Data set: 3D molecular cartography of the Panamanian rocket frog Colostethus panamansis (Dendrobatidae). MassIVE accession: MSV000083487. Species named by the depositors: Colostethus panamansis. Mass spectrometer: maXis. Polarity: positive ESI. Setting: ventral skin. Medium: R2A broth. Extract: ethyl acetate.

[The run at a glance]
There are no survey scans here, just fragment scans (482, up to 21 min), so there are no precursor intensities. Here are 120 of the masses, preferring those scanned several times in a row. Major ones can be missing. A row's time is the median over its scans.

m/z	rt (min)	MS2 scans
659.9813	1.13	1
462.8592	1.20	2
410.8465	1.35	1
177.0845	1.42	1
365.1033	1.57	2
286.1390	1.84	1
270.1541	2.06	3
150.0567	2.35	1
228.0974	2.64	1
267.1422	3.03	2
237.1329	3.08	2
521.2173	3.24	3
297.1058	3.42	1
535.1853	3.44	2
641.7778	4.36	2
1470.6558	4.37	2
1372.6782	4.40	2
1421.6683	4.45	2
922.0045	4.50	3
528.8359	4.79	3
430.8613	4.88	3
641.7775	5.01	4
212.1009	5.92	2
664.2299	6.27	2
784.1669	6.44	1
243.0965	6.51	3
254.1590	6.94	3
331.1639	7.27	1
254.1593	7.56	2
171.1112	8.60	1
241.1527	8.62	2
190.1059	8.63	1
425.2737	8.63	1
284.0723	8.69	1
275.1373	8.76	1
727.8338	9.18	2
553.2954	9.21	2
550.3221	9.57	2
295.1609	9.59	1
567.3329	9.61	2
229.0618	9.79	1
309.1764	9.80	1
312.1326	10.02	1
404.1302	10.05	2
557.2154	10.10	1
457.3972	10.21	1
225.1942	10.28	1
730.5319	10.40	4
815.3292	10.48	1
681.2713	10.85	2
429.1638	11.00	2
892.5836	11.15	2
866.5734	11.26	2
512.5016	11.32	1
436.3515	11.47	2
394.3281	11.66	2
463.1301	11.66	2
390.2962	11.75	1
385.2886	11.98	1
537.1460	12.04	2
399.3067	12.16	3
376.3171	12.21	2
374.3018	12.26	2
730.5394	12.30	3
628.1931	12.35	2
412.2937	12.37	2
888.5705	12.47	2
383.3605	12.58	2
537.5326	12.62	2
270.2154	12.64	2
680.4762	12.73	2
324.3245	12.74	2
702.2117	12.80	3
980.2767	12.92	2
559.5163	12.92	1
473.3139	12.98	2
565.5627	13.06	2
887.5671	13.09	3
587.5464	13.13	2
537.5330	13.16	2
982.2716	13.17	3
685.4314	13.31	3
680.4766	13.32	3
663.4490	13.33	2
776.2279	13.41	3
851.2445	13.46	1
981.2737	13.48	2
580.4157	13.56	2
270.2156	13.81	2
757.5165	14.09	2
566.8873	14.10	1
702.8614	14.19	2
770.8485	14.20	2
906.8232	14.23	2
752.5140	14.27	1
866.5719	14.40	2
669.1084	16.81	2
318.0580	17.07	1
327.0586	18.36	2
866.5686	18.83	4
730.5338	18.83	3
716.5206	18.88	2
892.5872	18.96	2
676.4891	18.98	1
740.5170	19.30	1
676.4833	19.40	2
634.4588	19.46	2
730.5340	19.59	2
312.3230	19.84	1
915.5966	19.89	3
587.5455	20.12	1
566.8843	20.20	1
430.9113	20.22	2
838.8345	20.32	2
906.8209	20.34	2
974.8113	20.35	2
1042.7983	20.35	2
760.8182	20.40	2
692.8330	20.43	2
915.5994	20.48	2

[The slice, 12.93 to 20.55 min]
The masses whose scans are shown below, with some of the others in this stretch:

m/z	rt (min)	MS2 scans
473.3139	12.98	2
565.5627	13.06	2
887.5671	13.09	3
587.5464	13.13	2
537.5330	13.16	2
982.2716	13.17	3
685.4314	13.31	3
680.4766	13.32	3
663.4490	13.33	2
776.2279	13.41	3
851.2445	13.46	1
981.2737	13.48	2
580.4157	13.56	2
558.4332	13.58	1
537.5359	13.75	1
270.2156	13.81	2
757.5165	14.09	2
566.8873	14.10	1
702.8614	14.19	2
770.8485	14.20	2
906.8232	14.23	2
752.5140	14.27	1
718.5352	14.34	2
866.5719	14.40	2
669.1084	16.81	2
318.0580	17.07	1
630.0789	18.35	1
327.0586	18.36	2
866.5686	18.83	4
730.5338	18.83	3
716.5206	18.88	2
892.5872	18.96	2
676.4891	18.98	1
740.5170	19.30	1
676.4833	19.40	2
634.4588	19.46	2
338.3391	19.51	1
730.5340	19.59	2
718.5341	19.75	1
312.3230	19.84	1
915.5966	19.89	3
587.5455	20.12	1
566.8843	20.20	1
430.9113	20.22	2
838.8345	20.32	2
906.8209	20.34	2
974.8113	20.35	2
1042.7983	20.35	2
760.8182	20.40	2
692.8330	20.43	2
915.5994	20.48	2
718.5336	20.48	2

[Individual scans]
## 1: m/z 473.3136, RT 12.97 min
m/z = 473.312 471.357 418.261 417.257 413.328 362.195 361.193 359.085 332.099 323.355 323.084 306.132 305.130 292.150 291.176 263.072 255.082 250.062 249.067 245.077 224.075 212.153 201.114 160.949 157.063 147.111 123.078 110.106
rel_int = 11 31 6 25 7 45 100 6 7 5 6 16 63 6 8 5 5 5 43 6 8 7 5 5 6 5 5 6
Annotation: C29H46O3P+; most likely C29H45O3P as [M+H]+. No structure assigned. Class: Benzene and substituted derivatives.
Peak formulas, by exact mass: 305.130 C17H22O3P+ (C12H24 lost); 361.193 C21H30O3P+ (C8H16 lost); 417.257 C25H38O3P+ (C4H8 lost)
Possible structures for C29H45O3P [M+H]+ (probability): bis(2,4-ditert-butylphenyl) methyl phosphite, COP(Oc1ccc(C(C)(C)C)cc1C(C)(C)C)Oc1ccc(C(C)(C)C)cc1C(C)(C)C (29%); CC(C)(C)c1ccc(OP(C)(=O)Oc2ccc(C(C)(C)C)cc2C(C)(C)C)c(C(C)(C)C)c1 (9%); Cc1cc(C(C)(C)C)c(OP(O)Oc2ccc(C(C)(C)C)cc2C(C)(C)C)c(C(C)(C)C)c1 (4%); not listed (58%)

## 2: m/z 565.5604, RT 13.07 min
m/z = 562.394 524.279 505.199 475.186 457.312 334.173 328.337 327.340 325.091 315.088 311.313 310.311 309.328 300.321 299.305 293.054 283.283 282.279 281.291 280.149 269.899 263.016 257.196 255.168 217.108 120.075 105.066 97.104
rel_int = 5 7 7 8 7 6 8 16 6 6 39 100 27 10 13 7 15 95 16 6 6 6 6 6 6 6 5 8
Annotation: [M+H]+ of C36H72N2O2; a weak lead is N-[2-(hexadecanoylamino)ethyl]octadecanamide, CCCCCCCCCCCCCCCCCC(=O)NCCNC(=O)CCCCCCCCCCCCCCC or something close to it. A better scan would help confirm this.
Peak formulas, by exact mass: 105.066 C3H9N2O2+; 282.279 C18H36NO+; 299.305 C18H39N2O+; 309.328 C20H41N2+; 310.311 C20H40NO+; 327.340 C20H43N2O+

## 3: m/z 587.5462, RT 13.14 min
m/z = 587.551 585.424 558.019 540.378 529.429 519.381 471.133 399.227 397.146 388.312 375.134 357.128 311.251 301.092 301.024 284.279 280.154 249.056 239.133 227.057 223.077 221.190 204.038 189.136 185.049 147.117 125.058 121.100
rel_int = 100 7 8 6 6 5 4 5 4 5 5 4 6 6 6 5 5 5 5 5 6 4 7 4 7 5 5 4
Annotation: Appears at about the same time as scan 2, and together they fit one molecule, C36H72N2O2, as [M+H]+ there and [M+Na]+ here. So this ion is probably C36H72N2NaO2+.

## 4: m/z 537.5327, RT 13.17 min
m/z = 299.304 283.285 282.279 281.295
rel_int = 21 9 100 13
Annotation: [M+H]+ of C34H68N2O2; a weak lead is N-[2-(hexadecanoylamino)ethyl]hexadecanamide, CCCCCCCCCCCCCCCC(=O)NCCNC(=O)CCCCCCCCCCCCCCC or something close to it. Class: Fatty Acyls.
Peak formulas, by exact mass: 281.295 C18H37N2+; 282.279 C18H36NO+; 299.304 C18H39N2O+

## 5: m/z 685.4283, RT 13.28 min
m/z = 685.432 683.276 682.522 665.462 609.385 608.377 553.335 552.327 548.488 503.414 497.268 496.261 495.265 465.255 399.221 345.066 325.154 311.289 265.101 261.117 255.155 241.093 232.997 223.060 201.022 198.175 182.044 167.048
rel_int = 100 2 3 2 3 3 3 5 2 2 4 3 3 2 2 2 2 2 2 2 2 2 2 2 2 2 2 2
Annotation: Ion formula probably C42H63NaO4P+. This ion alone may not settle the call.

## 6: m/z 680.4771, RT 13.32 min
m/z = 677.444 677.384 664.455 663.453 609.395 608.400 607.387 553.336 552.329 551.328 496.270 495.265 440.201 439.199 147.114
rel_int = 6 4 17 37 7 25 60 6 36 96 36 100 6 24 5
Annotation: Ion formula probably C42H67NO4P+.
Peak formulas, by exact mass: 439.199 C26H32O4P+; 495.265 C30H40O4P+ (C12H27N lost); 551.328 C34H48O4P+ (C8H19N lost); 607.387 C38H56O4P+ (C4H11N lost); 663.453 C42H64O4P+ (NH3 lost)

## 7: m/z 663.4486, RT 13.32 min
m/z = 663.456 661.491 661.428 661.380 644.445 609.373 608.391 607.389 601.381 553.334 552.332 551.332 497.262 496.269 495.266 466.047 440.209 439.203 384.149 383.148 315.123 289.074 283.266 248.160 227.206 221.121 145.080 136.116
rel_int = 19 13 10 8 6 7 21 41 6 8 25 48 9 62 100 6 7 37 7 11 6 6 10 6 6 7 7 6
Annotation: [M+H]+ of C42H63O4P. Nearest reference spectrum Tris(2,4-di-tert-butylphenyl)phosphate, CC(C)(C)c1ccc(OP(=O)(Oc2ccc(C(C)(C)C)cc2C(C)(C)C)Oc2ccc(C(C)(C)C)cc2C(C)(C)C)c(C(C)(C)C)c1; the fit is partial, so an isomer is as likely. Belongs to Organic phosphoric acids and derivatives.
Peak formulas, by exact mass: 439.203 C26H32O4P+; 495.266 C30H40O4P+ (C12H24 lost); 551.332 C34H48O4P+ (C8H16 lost); 607.389 C38H56O4P+ (C4H8 lost); 663.456 C42H64O4P+ precursor

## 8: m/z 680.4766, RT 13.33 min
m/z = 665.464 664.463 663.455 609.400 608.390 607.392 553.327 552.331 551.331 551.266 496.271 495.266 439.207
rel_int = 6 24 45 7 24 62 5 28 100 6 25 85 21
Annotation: Elutes with scan 7, and together they fit one molecule, C42H63O4P, as [M+H]+ there and [M+NH4]+ here. That would make the ion C42H67NO4P+.
Peak formulas, by exact mass: 439.207 C26H32O4P+; 495.266 C30H40O4P+ (C12H27N lost); 551.331 C34H48O4P+ (C8H19N lost); 607.392 C38H56O4P+ (C4H11N lost); 608.390 C37H55NO4P+ (C5H12 lost); 609.400 C38H58O4P+ (C4H9N lost); 663.455 C42H64O4P+ (NH3 lost)

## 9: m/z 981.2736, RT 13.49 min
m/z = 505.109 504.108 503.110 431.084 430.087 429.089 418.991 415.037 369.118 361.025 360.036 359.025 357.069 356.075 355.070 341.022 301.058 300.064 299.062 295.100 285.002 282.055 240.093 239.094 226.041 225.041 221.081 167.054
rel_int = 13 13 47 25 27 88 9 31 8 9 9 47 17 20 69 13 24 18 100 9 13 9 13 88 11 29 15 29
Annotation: Likely siloxane background ion.

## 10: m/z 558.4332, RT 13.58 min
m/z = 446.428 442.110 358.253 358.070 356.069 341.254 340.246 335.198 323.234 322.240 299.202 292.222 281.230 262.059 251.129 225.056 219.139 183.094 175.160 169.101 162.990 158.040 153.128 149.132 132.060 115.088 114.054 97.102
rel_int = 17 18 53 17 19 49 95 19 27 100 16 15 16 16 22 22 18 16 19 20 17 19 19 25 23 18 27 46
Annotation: Low-mass fragments fit 115.088 C5H11N2O+, 97.102 C7H13+.

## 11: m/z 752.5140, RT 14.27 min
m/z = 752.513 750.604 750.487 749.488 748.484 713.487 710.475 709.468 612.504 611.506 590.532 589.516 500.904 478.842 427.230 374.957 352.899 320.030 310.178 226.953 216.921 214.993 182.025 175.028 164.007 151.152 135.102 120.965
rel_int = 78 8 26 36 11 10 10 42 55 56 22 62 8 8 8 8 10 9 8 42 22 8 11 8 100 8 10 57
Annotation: Ion formula probably C40H76NNaO8P+. This ion alone may not settle the call.
Peak formulas, by exact mass: 135.102 C6H15O3+; 164.007 C2H8NNaO4P+; 710.475 C37H70NNaO8P+ (C3H6 lost); 752.513 C40H76NNaO8P+ precursor

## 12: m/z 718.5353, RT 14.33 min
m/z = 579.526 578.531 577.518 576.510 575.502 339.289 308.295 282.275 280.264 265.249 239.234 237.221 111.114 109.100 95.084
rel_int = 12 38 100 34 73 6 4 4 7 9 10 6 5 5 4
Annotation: PE 34:1, C39H76NO8P, [M+H]+; phosphatidylethanolamine by its class-specific fragments.
Peak formulas, by exact mass: 109.100 C8H13+; 237.221 C16H29O+; 280.264 C18H34NO+; 308.295 C20H38NO+; 339.289 C21H39O3+; 575.502 C37H67O4+; 576.510 C33H71NO4P+ (C6H6O4 lost); 577.518 C37H69O4+ (C2H8NO4P lost); 578.531 C33H73NO4P+ (C6H4O4 lost)

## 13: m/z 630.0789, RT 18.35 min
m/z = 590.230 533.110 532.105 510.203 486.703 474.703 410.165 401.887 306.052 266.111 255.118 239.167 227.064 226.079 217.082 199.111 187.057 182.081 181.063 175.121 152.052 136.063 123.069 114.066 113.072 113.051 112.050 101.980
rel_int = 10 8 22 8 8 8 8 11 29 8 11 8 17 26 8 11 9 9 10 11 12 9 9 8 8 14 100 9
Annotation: Mass differences fit H3PO4 to 532.105. Low-mass fragments fit 113.072 C5H9N2O+.

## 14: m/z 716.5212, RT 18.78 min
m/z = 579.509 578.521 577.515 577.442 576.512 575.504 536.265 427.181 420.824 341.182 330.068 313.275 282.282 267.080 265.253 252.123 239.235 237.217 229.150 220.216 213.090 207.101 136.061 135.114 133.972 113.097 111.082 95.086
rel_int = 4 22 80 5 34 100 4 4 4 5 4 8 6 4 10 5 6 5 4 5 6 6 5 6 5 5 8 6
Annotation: Fragments are those of a phosphatidylethanolamine. Mass fits PE 34:2, C39H74NO8P, as [M+H]+.
Peak formulas, by exact mass: 95.086 C7H11+; 111.082 C7H11O+; 113.097 C7H13O+; 136.061 C4H10NO4+; 207.101 C12H15O3+; 239.235 C16H31O+; 252.123 C13H18NO4+; 265.253 C18H33O+; 282.282 C18H36NO+; 313.275 C19H37O3+; 575.504 C37H67O4+ (C2H8NO4P lost); 576.512 C33H71NO4P+ (C6H4O4 lost); 579.509 C33H72O5P+ (C6H3NO3 lost)

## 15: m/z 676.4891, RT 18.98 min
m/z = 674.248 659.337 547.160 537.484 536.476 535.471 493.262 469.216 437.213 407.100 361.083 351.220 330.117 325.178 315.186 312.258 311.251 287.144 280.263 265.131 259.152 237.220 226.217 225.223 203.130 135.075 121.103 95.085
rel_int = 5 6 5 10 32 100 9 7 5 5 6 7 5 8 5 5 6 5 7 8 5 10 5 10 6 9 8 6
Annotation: PE 31:1, C36H70NO8P, [M+H]+; phosphatidylethanolamine by its class-specific fragments.
Peak formulas, by exact mass: 95.085 C7H11+; 225.223 C15H29O+; 226.217 C14H28NO+; 237.220 C16H29O+; 259.152 C13H23O5+; 280.263 C18H34NO+; 287.144 C21H19O+; 535.471 C34H63O4+ (C2H8NO4P lost)

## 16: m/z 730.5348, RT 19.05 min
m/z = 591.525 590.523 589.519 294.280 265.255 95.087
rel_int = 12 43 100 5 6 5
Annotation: Level 3: PE 35:2 | C40H76NO8P | [M+H]+.
Peak formulas, by exact mass: 95.087 C7H11+; 265.255 C18H33O+; 294.280 C19H36NO+; 589.519 C38H69O4+ (C2H8NO4P lost)

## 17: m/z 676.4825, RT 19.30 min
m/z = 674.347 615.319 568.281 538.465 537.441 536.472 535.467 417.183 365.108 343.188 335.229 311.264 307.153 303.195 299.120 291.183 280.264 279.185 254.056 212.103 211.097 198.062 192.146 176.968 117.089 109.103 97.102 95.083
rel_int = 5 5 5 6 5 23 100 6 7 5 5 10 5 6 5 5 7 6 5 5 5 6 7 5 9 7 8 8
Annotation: Mass differences fit C2H8NO4P to 535.467. Low-mass fragments fit 109.103 C8H13+, 97.102 C7H13+.

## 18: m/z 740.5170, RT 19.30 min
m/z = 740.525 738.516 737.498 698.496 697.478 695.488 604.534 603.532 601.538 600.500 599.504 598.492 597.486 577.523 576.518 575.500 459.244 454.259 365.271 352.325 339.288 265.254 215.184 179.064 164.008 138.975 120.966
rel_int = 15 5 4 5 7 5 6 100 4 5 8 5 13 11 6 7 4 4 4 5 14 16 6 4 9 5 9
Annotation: Tentatively the lipid PE 34:1 (C39H76NO8P, [M+Na]+). This ion alone may not settle the call.
Peak formulas, by exact mass: 164.008 C2H8NNaO4P+; 265.254 C18H33O+; 365.271 C22H37O4+; 459.244 C21H41NaO7P+; 599.504 C37H68NaO4+ (C2H8NO4P lost); 603.532 C37H72NaO4+ (C2H4NO4P lost); 697.478 C37H71NaO8P+ (C2H5N lost); 740.525 C39H76NNaO8P+ precursor

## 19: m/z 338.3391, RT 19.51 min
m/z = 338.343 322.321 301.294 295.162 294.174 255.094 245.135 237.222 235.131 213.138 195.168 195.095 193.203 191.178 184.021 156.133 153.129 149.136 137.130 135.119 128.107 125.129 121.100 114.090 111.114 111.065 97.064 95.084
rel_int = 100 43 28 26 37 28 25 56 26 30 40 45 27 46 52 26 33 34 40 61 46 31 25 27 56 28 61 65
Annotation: Ion formula C22H44NO+; adduct and structure open. A better scan would help confirm this. Much of the strong signal is not assigned to this ion.

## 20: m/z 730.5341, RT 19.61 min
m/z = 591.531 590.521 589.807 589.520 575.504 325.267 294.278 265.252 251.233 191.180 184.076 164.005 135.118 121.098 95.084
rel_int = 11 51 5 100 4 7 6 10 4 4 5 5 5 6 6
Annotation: Ion formula C40H77NO8P+; adduct and structure open. Class: Glycerophospholipids.
Peak formulas, by exact mass: 95.084 C7H11+; 135.118 C10H15+; 184.076 C12H10NO+; 191.180 C14H23+; 265.252 C18H33O+; 294.278 C19H36NO+; 575.504 C37H67O4+ (C3H10NO4P lost); 589.520 C38H69O4+ (C2H8NO4P lost)

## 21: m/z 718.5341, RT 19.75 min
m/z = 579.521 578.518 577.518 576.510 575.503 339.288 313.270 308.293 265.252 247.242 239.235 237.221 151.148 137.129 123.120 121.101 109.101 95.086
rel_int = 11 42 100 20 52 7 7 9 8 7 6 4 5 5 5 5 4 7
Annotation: C39H77NO8P+; most likely C39H76NO8P as [M+H]+. No structure assigned. Class: Glycerophospholipids.
Peak formulas, by exact mass: 95.086 C7H11+; 109.101 C8H13+; 121.101 C9H13+; 151.148 C11H19+; 237.221 C16H29O+; 239.235 C16H31O+; 247.242 C18H31+; 265.252 C18H33O+; 308.293 C20H38NO+; 313.270 C19H37O3+; 339.288 C21H39O3+; 575.503 C37H67O4+; 576.510 C33H71NO4P+ (C6H6O4 lost); 577.518 C37H69O4+ (C2H8NO4P lost); 578.518 C36H68NO4+ (C3H9O4P lost)

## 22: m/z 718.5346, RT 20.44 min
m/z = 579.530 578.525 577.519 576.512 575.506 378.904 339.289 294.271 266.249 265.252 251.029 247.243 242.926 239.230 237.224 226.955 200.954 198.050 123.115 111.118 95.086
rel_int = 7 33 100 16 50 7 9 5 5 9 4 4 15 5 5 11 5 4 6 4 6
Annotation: Fragments are those of a phosphatidylethanolamine. Mass fits PE 34:1, C39H76NO8P, as [M+H]+.
Peak formulas, by exact mass: 95.086 C7H11+; 111.118 C8H15+; 123.115 C9H15+; 237.224 C16H29O+; 247.243 C18H31+; 265.252 C18H33O+; 266.249 C17H32NO+; 339.289 C21H39O3+; 575.506 C37H67O4+; 576.512 C33H71NO4P+ (C6H6O4 lost); 577.519 C37H69O4+ (C2H8NO4P lost)

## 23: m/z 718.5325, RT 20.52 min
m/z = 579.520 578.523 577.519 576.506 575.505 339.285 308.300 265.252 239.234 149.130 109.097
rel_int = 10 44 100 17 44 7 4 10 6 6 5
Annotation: C39H77NO8P+; most likely C39H76NO8P as [M+H]+. No structure assigned. Class: Glycerophospholipids.
Peak formulas, by exact mass: 265.252 C18H33O+; 339.285 C21H39O3+; 575.505 C37H67O4+; 577.519 C37H69O4+ (C2H8NO4P lost)

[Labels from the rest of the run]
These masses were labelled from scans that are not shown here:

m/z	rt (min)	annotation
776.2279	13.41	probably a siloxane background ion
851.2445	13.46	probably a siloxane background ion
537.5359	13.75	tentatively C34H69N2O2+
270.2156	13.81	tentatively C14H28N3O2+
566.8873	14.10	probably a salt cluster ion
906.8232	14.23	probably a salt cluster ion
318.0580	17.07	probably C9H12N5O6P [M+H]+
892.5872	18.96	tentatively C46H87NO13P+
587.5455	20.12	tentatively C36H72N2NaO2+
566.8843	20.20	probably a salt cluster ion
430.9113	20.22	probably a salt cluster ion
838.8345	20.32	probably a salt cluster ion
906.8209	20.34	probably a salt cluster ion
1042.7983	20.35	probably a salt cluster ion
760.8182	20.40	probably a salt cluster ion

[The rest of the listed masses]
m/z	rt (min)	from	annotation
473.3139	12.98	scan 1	probably C29H45O3P [M+H]+
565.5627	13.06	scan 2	tentatively N-[2-(hexadecanoylamino)ethyl]octadecanamide or an isomer, C36H72N2O2 [M+H]+, usually a lab contaminant
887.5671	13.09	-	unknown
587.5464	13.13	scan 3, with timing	probably [M+Na]+ of the molecule that gives 565.5627 (tentatively N-[2-(hexadecanoylamino)ethyl]octadecanamide or an isomer), usually a lab contaminant
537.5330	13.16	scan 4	tentatively N-[2-(hexadecanoylamino)ethyl]hexadecanamide or an isomer, C34H68N2O2 [M+H]+, usually a lab contaminant
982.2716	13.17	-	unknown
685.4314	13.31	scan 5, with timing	probably [M+Na]+ of the molecule that gives 663.4490 (tentatively Tris(2,4-di-tert-butylphenyl)phosphate or an isomer), usually a lab contaminant
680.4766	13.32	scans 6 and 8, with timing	probably [M+NH4]+ of the molecule that gives 663.4490 (tentatively Tris(2,4-di-tert-butylphenyl)phosphate or an isomer), usually a lab contaminant
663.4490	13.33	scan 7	tentatively Tris(2,4-di-tert-butylphenyl)phosphate or an isomer, C42H63O4P [M+H]+, usually a lab contaminant
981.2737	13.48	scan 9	probably a siloxane background ion
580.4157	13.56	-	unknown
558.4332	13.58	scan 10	unknown
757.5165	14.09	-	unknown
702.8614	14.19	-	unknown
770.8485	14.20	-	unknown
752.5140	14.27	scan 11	tentatively C40H76NNaO8P+
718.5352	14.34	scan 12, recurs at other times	PE 34:1, C39H76NO8P [M+H]+ (perhaps background, or a peak's tail)
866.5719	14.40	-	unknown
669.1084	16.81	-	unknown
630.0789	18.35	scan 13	unknown
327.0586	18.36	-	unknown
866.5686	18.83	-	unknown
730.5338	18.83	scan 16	PE 35:2, C40H76NO8P [M+H]+
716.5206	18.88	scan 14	PE 34:2, C39H74NO8P [M+H]+
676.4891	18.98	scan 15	PE 31:1, C36H70NO8P [M+H]+
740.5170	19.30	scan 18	tentatively PE 34:1, C39H76NO8P [M+Na]+
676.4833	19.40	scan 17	unknown
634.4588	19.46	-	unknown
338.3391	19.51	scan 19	probably C22H44NO+ (the spectrum may be mixed)
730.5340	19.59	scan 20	C40H77NO8P+
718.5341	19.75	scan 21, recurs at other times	probably C39H76NO8P [M+H]+ (perhaps background, or a peak's tail)
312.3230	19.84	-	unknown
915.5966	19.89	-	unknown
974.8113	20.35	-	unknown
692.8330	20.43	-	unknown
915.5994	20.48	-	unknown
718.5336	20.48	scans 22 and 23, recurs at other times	PE 34:1, C39H76NO8P [M+H]+ (perhaps background, or a peak's tail)

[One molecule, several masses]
- At 13.06 min, 2 masses probably come from one molecule, tentatively N-[2-(hexadecanoylamino)ethyl]octadecanamide or an isomer (C36H72N2O2), usually a lab contaminant: 565.5627 [M+H]+ and 587.5464 [M+Na]+.
- At 13.33 min, 3 masses probably come from one molecule, tentatively Tris(2,4-di-tert-butylphenyl)phosphate or an isomer (C42H63O4P), usually a lab contaminant: 663.4490 [M+H]+, 685.4314 [M+Na]+ and 680.4766 [M+NH4]+.